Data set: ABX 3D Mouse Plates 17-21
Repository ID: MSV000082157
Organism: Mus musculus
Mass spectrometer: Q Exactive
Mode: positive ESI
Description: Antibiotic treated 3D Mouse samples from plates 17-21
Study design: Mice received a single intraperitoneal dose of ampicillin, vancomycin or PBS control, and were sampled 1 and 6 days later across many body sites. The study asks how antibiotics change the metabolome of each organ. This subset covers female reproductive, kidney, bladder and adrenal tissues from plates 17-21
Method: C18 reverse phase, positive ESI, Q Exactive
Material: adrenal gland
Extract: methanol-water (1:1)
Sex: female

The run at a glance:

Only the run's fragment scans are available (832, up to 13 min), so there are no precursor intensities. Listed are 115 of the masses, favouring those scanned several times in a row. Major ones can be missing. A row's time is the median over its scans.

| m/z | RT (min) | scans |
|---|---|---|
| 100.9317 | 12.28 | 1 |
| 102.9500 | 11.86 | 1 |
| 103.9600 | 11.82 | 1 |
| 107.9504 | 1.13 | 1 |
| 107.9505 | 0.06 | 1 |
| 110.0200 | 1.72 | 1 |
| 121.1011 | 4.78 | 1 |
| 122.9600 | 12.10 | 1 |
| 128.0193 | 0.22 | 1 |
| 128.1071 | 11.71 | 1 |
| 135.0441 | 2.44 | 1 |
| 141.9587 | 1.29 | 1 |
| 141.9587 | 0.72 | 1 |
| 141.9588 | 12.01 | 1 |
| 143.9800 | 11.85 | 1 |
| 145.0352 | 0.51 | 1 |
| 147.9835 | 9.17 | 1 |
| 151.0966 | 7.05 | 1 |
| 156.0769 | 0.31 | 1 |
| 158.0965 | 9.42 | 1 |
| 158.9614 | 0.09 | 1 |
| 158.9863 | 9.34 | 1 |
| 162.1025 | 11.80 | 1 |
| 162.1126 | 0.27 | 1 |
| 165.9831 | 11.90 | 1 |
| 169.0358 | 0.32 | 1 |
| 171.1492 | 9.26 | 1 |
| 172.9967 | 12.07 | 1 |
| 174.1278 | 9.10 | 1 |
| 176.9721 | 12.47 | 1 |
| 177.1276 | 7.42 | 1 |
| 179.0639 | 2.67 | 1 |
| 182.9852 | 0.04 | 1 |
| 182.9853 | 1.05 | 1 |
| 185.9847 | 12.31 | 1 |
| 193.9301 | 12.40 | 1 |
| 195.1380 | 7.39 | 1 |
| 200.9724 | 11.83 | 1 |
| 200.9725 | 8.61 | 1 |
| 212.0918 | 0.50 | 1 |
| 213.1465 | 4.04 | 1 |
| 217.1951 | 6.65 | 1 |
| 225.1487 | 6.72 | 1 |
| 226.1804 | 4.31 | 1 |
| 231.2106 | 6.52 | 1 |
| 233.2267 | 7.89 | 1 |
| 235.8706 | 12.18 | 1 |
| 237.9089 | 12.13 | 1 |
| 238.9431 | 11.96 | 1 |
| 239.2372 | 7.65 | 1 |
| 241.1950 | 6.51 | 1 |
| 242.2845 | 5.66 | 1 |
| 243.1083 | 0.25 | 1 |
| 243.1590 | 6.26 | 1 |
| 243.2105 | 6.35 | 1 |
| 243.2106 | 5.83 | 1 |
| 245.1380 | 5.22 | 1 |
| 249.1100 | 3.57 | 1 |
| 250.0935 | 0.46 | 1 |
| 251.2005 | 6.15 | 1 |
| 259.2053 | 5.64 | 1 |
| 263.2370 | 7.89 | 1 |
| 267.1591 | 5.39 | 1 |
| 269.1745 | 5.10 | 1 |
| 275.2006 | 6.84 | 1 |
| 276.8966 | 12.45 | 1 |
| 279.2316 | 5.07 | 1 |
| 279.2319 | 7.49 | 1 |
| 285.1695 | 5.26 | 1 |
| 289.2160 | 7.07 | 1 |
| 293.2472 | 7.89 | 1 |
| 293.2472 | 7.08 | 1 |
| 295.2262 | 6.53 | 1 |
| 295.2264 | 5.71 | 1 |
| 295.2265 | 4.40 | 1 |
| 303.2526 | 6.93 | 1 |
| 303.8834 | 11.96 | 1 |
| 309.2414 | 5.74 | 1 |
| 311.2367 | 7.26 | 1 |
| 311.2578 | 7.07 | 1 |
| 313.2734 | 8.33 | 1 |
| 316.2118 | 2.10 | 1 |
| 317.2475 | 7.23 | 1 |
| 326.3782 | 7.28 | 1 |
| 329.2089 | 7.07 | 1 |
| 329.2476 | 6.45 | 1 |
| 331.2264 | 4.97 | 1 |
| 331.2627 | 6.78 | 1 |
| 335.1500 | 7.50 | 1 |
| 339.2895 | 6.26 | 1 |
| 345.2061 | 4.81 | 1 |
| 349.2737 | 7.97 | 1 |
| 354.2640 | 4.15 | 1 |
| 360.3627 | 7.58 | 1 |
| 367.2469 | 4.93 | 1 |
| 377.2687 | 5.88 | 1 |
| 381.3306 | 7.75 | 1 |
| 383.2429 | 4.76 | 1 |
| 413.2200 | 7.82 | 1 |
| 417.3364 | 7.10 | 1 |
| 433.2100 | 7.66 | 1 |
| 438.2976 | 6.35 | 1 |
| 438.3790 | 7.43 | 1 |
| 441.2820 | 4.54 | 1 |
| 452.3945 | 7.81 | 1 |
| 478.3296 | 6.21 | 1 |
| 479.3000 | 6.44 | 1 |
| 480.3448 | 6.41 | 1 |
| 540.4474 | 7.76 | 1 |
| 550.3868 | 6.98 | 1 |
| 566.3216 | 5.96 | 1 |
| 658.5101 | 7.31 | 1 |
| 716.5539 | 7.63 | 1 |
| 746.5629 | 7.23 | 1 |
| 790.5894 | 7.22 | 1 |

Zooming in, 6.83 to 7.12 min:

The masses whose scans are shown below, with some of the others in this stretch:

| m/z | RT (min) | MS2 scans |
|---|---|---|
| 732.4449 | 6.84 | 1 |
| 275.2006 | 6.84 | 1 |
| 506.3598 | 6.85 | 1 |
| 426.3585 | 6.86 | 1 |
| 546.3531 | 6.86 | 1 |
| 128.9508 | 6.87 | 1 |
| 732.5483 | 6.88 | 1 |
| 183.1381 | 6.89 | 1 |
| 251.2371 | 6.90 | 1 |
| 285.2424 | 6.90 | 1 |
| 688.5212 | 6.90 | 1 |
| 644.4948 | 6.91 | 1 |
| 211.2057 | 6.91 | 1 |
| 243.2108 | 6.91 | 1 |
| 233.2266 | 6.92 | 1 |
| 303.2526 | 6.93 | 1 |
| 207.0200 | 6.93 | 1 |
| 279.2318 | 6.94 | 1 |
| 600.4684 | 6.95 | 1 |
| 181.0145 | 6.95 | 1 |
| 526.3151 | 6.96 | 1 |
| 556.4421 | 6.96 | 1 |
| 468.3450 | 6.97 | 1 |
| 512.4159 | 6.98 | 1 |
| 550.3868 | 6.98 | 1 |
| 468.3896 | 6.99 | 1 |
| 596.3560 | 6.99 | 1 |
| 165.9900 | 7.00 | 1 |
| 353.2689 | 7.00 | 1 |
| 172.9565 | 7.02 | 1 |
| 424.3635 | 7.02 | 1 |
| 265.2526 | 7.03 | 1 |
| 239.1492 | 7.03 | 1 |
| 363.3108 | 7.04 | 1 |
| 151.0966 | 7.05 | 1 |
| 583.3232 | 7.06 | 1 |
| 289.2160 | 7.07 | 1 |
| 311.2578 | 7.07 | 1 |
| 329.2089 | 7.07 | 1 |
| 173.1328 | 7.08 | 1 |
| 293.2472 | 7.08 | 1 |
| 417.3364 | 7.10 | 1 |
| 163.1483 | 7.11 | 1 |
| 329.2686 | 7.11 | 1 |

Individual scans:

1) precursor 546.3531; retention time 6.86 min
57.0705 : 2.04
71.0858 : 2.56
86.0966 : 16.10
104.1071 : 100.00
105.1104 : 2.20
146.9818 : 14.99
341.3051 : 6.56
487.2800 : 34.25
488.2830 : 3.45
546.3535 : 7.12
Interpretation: C26H54NNaO7P+; most likely C26H54NO7P as [M+Na]+. No structure assigned. Class: Glycerophospholipids.
Peak formulas, by exact mass:
- 546.3535 C26H54NNaO7P+ (precursor)
- 487.2800 C23H45NaO7P+ (loss of C3H9N)
- 341.3051 C21H41O3+
- 146.9818 C2H5NaO4P+
- 104.1071 C5H14NO+
- 86.0966 C5H12N+

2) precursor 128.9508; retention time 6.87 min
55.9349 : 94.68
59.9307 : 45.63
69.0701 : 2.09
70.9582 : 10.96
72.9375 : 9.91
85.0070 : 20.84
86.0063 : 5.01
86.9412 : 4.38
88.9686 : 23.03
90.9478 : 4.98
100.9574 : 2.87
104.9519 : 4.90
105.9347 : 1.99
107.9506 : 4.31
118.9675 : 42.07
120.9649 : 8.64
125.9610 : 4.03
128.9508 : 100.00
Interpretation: Reads as inorganic or metal-containing ion.

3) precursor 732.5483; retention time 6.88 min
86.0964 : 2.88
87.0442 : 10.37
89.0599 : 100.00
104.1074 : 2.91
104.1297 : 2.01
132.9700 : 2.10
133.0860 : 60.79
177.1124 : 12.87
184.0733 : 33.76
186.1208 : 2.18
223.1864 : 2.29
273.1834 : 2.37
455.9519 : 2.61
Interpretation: Small ions: 133.0860 C6H13O3+, 89.0599 C4H9O2+, 87.0442 C4H7O2+. Often a marker: 133.0860 (polyethylene glycol unit), 89.0599 (polyethylene glycol unit); isomers are possible. No formula scored well. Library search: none.

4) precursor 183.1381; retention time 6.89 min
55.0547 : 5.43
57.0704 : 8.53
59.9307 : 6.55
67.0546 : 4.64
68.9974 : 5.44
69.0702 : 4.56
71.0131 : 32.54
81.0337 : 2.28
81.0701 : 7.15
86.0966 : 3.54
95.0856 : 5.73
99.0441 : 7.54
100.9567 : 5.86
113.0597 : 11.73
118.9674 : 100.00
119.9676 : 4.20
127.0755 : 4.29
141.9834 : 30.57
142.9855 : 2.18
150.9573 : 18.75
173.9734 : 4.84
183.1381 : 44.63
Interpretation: Tentative composition C11H19O2+. Much of the strong signal is not assigned to this ion.

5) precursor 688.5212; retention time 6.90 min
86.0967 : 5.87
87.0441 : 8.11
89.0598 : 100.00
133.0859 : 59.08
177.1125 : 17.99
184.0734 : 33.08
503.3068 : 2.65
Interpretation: Small ions: 133.0859 C6H13O3+, 89.0598 C4H9O2+, 87.0441 C4H7O2+, 86.0967 C5H12N+. Often a marker: 133.0859 (polyethylene glycol unit), 89.0598 (polyethylene glycol unit); isomers are possible. No formula scored well. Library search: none.

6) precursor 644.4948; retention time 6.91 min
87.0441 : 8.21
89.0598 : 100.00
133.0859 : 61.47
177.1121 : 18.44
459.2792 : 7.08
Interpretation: C32H70NO11+; most likely C32H66O11 as [M+NH4]+. No structure assigned.
Candidates for C32H66O11 [M+NH4]+, with the chance of each:
- CCCCCCCCCCCCOCCOCCOCCOCCOCCOCCOCCOCCOCCOCCO: 0.37
- CC(C)CC(C)CC(CC(C)C)OCCOCCOCCOCCOCCOCCOCCOCCOCCOCCO: 0.06
- CCCCCCCCCCC(C)OCCOCCOCCOCCOCCOCCOCCOCCOCCOCCO (in silico): 0.04
- not listed: 0.53
Peak formulas, by exact mass:
- 459.2792 C20H43O11+
- 177.1121 C8H17O4+
- 133.0859 C6H13O3+
- 89.0598 C4H9O2+
- 87.0441 C4H7O2+

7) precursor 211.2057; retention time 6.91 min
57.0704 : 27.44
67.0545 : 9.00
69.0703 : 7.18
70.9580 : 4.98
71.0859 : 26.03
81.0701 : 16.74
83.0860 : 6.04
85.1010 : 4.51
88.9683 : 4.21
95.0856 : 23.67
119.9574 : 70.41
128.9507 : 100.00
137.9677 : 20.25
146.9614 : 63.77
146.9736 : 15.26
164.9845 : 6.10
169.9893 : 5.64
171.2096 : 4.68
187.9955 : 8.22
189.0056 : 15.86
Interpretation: The ion is C14H27O+. Much of the strong signal is not assigned to this ion.

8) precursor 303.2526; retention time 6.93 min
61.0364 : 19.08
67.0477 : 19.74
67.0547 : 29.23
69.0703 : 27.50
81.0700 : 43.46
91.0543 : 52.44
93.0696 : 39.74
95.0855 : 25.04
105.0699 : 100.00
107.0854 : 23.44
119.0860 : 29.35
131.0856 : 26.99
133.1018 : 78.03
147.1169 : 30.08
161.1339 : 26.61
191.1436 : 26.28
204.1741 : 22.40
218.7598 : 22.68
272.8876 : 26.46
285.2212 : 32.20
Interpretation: Tentative composition C17H35O4+.
Candidates for C17H34O4 [M+H]+, with the chance of each:
- CC1CC(O)C(CCCO)C1CCC(O)CCCCCO: 0.08
- CC1CC(O)C(CCC(O)CCCCCO)C1CCCO: 0.04
- not listed: 0.88
Peak formulas, by exact mass:
- 147.1169 C11H15+
- 133.1018 C10H13+
- 131.0856 C10H11+
- 119.0860 C9H11+
- 107.0854 C8H11+
- 105.0699 C8H9+
- 95.0855 C7H11+
- 93.0696 C7H9+
- 91.0543 C7H7+
- 81.0700 C6H9+
- 69.0703 C5H9+
- 67.0547 C5H7+

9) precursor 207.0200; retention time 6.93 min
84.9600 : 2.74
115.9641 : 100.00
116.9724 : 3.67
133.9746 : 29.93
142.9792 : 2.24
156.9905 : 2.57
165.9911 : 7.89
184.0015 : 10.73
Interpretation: Reads as inorganic or metal-containing ion. A better scan would help confirm this.

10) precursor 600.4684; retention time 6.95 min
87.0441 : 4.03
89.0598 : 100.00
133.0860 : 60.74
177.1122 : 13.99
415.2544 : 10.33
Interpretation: [M+NH4]+ of C30H62O10; probably Polidocanol, CCCCCCCCCCCCOCCOCCOCCOCCOCCOCCOCCOCCOCCO or a near isomer.
Peak formulas, by exact mass:
- 415.2544 C18H39O10+
- 177.1122 C8H17O4+
- 133.0860 C6H13O3+
- 89.0598 C4H9O2+
- 87.0441 C4H7O2+

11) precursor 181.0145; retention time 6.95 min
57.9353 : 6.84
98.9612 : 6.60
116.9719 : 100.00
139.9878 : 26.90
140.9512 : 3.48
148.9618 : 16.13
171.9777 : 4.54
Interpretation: Reads as inorganic or metal-containing ion.

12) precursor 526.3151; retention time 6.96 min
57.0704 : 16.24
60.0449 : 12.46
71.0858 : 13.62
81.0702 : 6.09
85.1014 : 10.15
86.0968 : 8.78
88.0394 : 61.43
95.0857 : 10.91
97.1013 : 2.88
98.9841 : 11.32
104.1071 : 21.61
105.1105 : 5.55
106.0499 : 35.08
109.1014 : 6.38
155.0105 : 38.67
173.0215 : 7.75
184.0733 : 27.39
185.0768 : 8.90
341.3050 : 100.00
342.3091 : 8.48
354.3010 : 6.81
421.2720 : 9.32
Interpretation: Tentatively the lipid LPS 18:0 (C24H48NO9P, [M+H]+).
Peak formulas, by exact mass:
- 421.2720 C21H42O6P+
- 354.3010 C21H40NO3+
- 341.3050 C21H41O3+
- 184.0733 C5H15NO4P+
- 173.0215 C3H10O6P+
- 155.0105 C3H8O5P+
- 109.1014 C8H13+
- 106.0499 C3H8NO3+
- 104.1071 C5H14NO+
- 98.9841 H4O4P+
- 95.0857 C7H11+
- 88.0394 C3H6NO2+
- 86.0968 C5H12N+
- 85.1014 C6H13+
- 81.0702 C6H9+
- 71.0858 C5H11+
- 60.0449 C2H6NO+
- 57.0704 C4H9+

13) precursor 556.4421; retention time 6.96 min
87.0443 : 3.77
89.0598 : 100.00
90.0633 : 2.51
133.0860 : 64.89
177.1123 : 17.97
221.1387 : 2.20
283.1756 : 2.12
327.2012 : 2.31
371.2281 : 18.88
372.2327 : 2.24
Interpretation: [M+NH4]+ of C28H58O9; probably Octaethylene glycol monododecyl ether, CCCCCCCCCCCCOCCOCCOCCOCCOCCOCCOCCOCCO or a near isomer. Class: Organooxygen compounds.
Peak formulas, by exact mass:
- 371.2281 C16H35O9+
- 177.1123 C8H17O4+
- 133.0860 C6H13O3+
- 89.0598 C4H9O2+

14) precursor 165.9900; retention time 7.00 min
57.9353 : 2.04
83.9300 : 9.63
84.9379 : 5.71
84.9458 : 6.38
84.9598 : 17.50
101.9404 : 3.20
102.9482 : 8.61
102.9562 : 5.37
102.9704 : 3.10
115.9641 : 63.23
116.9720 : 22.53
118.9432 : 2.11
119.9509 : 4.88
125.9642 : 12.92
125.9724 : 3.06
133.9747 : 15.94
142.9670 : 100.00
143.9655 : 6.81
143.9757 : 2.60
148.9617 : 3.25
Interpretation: Reads as inorganic or metal-containing ion.

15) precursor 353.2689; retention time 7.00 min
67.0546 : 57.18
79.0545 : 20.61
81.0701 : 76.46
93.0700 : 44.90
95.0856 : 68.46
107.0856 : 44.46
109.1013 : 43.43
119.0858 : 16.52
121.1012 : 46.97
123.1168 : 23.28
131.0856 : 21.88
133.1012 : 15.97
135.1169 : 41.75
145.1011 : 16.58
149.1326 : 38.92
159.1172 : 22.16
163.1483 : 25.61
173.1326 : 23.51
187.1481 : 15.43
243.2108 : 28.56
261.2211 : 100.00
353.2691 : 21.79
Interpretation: Tentatively the lipid MG 18:3 (C21H36O4, [M+H]+).
Peak formulas, by exact mass:
- 353.2691 C21H37O4+ (precursor)
- 261.2211 C18H29O+ (loss of C3H8O3)
- 243.2108 C18H27+
- 187.1481 C14H19+
- 173.1326 C13H17+
- 163.1483 C12H19+
- 159.1172 C12H15+
- 149.1326 C11H17+
- 145.1011 C11H13+
- 135.1169 C10H15+
- 133.1012 C10H13+
- 131.0856 C10H11+
- 123.1168 C9H15+
- 121.1012 C9H13+
- 119.0858 C9H11+
- 109.1013 C8H13+
- 107.0856 C8H11+
- 95.0856 C7H11+
- 93.0700 C7H9+
- 81.0701 C6H9+
- 79.0545 C6H7+
- 67.0546 C5H7+

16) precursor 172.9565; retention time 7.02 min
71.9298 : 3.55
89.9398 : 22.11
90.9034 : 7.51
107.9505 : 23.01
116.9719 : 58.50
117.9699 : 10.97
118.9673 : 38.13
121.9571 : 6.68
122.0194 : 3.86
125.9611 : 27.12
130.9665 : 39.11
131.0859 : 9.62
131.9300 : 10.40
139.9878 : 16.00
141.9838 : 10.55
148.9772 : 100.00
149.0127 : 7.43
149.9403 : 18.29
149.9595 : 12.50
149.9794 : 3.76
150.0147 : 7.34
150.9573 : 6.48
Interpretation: Reads as inorganic or metal-containing ion.

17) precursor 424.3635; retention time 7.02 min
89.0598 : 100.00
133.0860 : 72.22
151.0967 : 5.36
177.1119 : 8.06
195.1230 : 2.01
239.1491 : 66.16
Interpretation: [M+NH4]+ of C22H46O6; probably Laureth-5, CCCCCCCCCCCCOCCOCCOCCOCCOCCO or a near isomer.
Candidates for C22H46O6 [M+NH4]+, with the chance of each:
- Laureth-5, CCCCCCCCCCCCOCCOCCOCCOCCOCCO: 0.49
- CCCCCCCCCCC(C)OCCOCCOCCOCCOCCO: 0.17
- CCCCCCCCCC(CC)OCCOCCOCCOCCOCCO: 0.09
- CCCCCCCC(CCCC)OCCOCCOCCOCCOCCO: 0.04
- not listed: 0.21
Peak formulas, by exact mass:
- 239.1491 C10H23O6+
- 151.0967 C6H15O4+

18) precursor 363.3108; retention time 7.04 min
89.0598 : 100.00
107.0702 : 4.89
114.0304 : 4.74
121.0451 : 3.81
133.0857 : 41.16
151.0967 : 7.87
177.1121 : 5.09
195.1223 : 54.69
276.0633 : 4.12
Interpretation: [M+H]+ of C20H42O5; a weak lead is 3,6,9,12-Tetraoxatetracosan-1-ol, CCCCCCCCCCCCOCCOCCOCCOCCO or something close to it. Class: Organooxygen compounds.
Peak formulas, by exact mass:
- 195.1223 C8H19O5+
- 151.0967 C6H15O4+
- 107.0702 C4H11O3+

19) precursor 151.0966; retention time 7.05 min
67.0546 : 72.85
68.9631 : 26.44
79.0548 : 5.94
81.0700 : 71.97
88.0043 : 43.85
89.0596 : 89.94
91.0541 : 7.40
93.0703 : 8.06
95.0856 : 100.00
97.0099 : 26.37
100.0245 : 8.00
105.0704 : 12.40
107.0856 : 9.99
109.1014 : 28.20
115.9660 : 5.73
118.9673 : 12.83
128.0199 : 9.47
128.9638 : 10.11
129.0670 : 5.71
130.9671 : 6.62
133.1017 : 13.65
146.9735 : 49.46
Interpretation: The ion is C6H15O4+.

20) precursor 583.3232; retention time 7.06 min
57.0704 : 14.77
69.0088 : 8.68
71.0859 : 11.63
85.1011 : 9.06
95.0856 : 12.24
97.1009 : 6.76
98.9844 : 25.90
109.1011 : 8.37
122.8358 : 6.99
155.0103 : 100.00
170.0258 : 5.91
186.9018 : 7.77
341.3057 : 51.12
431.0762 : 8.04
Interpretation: Probably LPI 18:0, C27H53O12P, as [M+H-H2O]+.
Peak formulas, by exact mass:
- 341.3057 C21H41O3+
- 155.0103 C3H8O5P+
- 109.1011 C8H13+
- 98.9844 H4O4P+
- 97.1009 C7H13+
- 95.0856 C7H11+
- 85.1011 C6H13+
- 71.0859 C5H11+
- 57.0704 C4H9+

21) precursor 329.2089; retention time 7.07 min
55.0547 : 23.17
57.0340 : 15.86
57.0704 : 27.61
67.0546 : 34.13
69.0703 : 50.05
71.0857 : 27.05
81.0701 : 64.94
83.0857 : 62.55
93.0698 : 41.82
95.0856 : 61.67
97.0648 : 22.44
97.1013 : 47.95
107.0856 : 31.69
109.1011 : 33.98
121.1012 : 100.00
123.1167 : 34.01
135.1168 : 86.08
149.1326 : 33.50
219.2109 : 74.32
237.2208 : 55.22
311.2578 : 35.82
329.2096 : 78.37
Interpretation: Small ions: 149.1326 C11H17+, 135.1168 C10H15+, 123.1167 C9H15+, 121.1012 C9H13+, 109.1011 C8H13+, 107.0856 C8H11+, 97.1013 C7H13+, 97.0648 C6H9O+, 95.0856 C7H11+, 93.0698 C7H9+, 83.0857 C6H11+, 81.0701 C6H9+, 71.0857 C5H11+, 69.0703 C5H9+, 67.0546 C5H7+, 57.0704 C4H9+, 57.0340 C3H5O+, 55.0547 C4H7+. Candidate ion formulas, none certain: C19H30NaO3+ 0.13. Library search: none.

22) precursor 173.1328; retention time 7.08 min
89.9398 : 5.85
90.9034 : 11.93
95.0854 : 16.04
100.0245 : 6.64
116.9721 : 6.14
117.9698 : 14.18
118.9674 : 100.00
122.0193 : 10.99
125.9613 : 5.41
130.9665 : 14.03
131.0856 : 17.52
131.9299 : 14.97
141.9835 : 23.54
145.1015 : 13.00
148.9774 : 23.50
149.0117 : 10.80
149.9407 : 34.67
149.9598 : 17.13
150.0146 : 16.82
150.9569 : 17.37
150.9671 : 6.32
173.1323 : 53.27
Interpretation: The ion is C13H17+. A better scan would help confirm this. Much of the strong signal is not assigned to this ion.

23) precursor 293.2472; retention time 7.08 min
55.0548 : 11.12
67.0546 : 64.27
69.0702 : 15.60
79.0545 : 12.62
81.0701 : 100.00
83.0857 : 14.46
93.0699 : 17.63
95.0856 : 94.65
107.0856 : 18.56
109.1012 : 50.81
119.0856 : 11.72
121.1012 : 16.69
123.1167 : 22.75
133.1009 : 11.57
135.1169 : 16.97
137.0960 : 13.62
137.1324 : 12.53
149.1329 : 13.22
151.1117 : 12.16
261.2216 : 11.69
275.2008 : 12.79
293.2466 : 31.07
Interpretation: Tentatively the lipid FA 18:3 methyl ester (C19H32O2, [M+H]+).
Peak formulas, by exact mass:
- 293.2466 C19H33O2+ (precursor)
- 261.2216 C18H29O+ (loss of CH4O)
- 151.1117 C10H15O+
- 149.1329 C11H17+
- 137.1324 C10H17+
- 137.0960 C9H13O+
- 135.1169 C10H15+
- 133.1009 C10H13+
- 123.1167 C9H15+
- 121.1012 C9H13+
- 119.0856 C9H11+
- 109.1012 C8H13+
- 107.0856 C8H11+
- 95.0856 C7H11+
- 93.0699 C7H9+
- 83.0857 C6H11+
- 81.0701 C6H9+
- 79.0545 C6H7+
- 69.0702 C5H9+
- 67.0546 C5H7+
- 55.0548 C4H7+

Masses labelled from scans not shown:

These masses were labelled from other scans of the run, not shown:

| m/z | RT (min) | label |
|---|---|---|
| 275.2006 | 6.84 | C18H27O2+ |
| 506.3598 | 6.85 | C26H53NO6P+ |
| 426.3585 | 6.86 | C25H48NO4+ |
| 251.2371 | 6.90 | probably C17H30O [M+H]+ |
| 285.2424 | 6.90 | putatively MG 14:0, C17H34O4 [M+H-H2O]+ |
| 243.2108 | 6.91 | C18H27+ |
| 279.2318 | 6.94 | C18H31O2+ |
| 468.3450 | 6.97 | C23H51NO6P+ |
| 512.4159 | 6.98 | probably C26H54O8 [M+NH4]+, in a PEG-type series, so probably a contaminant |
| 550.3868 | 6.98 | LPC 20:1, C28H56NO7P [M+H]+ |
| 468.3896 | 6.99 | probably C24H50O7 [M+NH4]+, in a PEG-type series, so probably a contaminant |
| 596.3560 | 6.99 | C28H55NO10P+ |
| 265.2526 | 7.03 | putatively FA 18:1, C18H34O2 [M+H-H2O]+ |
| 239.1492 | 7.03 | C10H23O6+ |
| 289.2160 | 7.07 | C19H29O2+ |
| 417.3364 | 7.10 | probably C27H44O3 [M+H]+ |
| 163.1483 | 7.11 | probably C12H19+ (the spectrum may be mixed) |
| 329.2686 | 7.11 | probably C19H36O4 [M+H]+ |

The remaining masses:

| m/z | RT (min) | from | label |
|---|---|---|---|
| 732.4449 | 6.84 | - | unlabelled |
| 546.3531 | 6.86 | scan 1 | probably C26H54NO7P [M+Na]+ |
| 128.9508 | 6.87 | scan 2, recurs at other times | probably an inorganic or metal-containing ion (perhaps background, or a peak's tail) |
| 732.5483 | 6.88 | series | probably an ethoxylated polymer, one of a series 44.026 Da apart in neutral mass |
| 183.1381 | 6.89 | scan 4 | tentatively C11H19O2+ (the spectrum may be mixed) |
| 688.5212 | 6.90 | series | probably an ethoxylated polymer, one of a series 44.026 Da apart in neutral mass |
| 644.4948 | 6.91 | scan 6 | probably C32H66O11 [M+NH4]+, in a PEG-type series, so probably a contaminant |
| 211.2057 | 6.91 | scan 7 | probably C14H27O+ (the spectrum may be mixed) |
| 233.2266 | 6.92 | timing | probably [M+H-H2O]+ of the molecule that gives 251.2371 (C17H30O) |
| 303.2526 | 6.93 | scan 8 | tentatively C17H35O4+ |
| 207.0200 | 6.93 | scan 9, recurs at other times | probably an inorganic or metal-containing ion (perhaps background, or a peak's tail) |
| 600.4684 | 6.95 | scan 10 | likely Polidocanol or an isomer, C30H62O10 [M+NH4]+, usually a lab contaminant |
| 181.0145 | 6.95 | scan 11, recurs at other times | probably an inorganic or metal-containing ion (perhaps background, or a peak's tail) |
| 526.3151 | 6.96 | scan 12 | tentatively LPS 18:0, C24H48NO9P [M+H]+ |
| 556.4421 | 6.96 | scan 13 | likely Octaethylene glycol monododecyl ether or an isomer, C28H58O9 [M+NH4]+, usually a lab contaminant |
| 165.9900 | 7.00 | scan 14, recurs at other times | probably an inorganic or metal-containing ion (perhaps background, or a peak's tail) |
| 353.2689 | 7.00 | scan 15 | tentatively MG 18:3, C21H36O4 [M+H]+ |
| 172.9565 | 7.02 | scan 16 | probably an inorganic or metal-containing ion |
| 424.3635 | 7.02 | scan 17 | likely Laureth-5 or an isomer, C22H46O6 [M+NH4]+, usually a lab contaminant |
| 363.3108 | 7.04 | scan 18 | tentatively 3,6,9,12-Tetraoxatetracosan-1-ol or an isomer, C20H42O5 [M+H]+, usually a lab contaminant |
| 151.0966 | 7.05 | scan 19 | probably C6H15O4+ |
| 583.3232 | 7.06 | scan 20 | likely LPI 18:0, C27H53O12P [M+H-H2O]+ |
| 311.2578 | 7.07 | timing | probably [M+H-H2O]+ of the molecule that gives 329.2686 (C19H36O4) |
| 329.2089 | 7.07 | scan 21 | unlabelled |
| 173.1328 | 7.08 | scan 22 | probably C13H17+ (the spectrum may be mixed) |
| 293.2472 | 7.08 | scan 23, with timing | tentatively FA 18:3 methyl ester, C19H32O2 [M+H]+, though it may just be [M+H-2H2O]+ of the molecule that gives 329.2686 (C19H36O4) |

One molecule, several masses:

- At 6.90 min, 2 masses probably come from one molecule, C17H30O: 251.2371 [M+H]+ and 233.2266 [M+H-H2O]+.
- At 7.11 min, 2 masses probably come from one molecule, C19H36O4: 329.2686 [M+H]+ and 311.2578 [M+H-H2O]+.